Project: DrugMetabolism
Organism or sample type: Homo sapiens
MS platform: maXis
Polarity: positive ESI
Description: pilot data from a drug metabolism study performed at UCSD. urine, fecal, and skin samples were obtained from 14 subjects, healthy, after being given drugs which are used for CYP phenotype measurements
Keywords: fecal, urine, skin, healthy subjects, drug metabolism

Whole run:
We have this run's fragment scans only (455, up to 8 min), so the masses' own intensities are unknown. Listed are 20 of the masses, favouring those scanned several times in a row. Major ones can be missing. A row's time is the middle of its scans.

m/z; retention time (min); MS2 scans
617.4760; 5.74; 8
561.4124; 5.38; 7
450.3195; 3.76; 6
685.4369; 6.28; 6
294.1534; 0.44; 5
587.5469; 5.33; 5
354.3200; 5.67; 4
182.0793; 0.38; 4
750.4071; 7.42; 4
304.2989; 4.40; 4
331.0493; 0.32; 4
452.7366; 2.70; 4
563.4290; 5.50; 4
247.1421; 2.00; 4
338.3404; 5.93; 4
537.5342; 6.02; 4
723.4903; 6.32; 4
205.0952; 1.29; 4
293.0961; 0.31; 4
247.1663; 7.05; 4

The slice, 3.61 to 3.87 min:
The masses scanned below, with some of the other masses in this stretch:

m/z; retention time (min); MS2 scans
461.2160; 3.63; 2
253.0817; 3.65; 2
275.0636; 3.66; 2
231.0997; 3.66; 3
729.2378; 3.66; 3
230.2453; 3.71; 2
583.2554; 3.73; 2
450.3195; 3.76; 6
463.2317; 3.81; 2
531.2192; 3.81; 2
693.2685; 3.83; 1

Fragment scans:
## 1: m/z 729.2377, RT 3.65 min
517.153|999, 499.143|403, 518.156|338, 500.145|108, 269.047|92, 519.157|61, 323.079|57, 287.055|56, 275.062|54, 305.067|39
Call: Ranked ion formulas (unconfirmed): C34H42NaO16+ 0.08. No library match.

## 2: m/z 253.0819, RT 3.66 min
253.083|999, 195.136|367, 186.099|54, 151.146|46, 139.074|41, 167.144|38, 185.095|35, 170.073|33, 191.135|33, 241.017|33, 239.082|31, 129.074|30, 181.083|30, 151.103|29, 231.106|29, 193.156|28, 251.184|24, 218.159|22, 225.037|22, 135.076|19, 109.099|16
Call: The ion is C14H14NaO3+. This ion alone may not settle the call.

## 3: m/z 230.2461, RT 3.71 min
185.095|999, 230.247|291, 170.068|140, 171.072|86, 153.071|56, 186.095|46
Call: Best ion formula, uncertain: C14H32NO+. A better scan would help confirm this. Some main peaks are unassigned, so the spectrum may be mixed.

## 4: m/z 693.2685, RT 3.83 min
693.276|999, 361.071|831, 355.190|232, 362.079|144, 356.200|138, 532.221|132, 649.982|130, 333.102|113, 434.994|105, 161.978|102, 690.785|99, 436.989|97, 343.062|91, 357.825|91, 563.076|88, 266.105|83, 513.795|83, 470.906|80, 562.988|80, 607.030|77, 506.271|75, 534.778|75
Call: Best ion formula, uncertain: C32H46NaO15+. A better scan would help confirm this.
Peak assignments:
333.102: C10H21O12+
355.190: C22H27O4+
693.276: C32H46NaO15+ precursor

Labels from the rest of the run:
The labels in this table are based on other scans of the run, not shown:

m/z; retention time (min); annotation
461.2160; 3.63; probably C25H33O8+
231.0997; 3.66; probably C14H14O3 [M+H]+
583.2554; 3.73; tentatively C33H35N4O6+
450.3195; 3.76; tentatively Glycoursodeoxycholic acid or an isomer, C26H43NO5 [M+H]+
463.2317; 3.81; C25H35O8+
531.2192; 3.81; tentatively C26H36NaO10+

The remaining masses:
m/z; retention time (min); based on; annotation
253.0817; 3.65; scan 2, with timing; probably [M+Na]+ of the molecule that gives 231.0997 (C14H14O3)
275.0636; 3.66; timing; probably [M+2Na-H]+ of the molecule that gives 231.0997 (C14H14O3)
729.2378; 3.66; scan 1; no label
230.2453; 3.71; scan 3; tentatively C14H32NO+ (the spectrum may be mixed)
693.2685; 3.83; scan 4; tentatively C32H46NaO15+

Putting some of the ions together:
- At 3.66 min, 3 masses probably come from one molecule, C14H14O3: 231.0997 [M+H]+, 253.0817 [M+Na]+ and 275.0636 [M+2Na-H]+.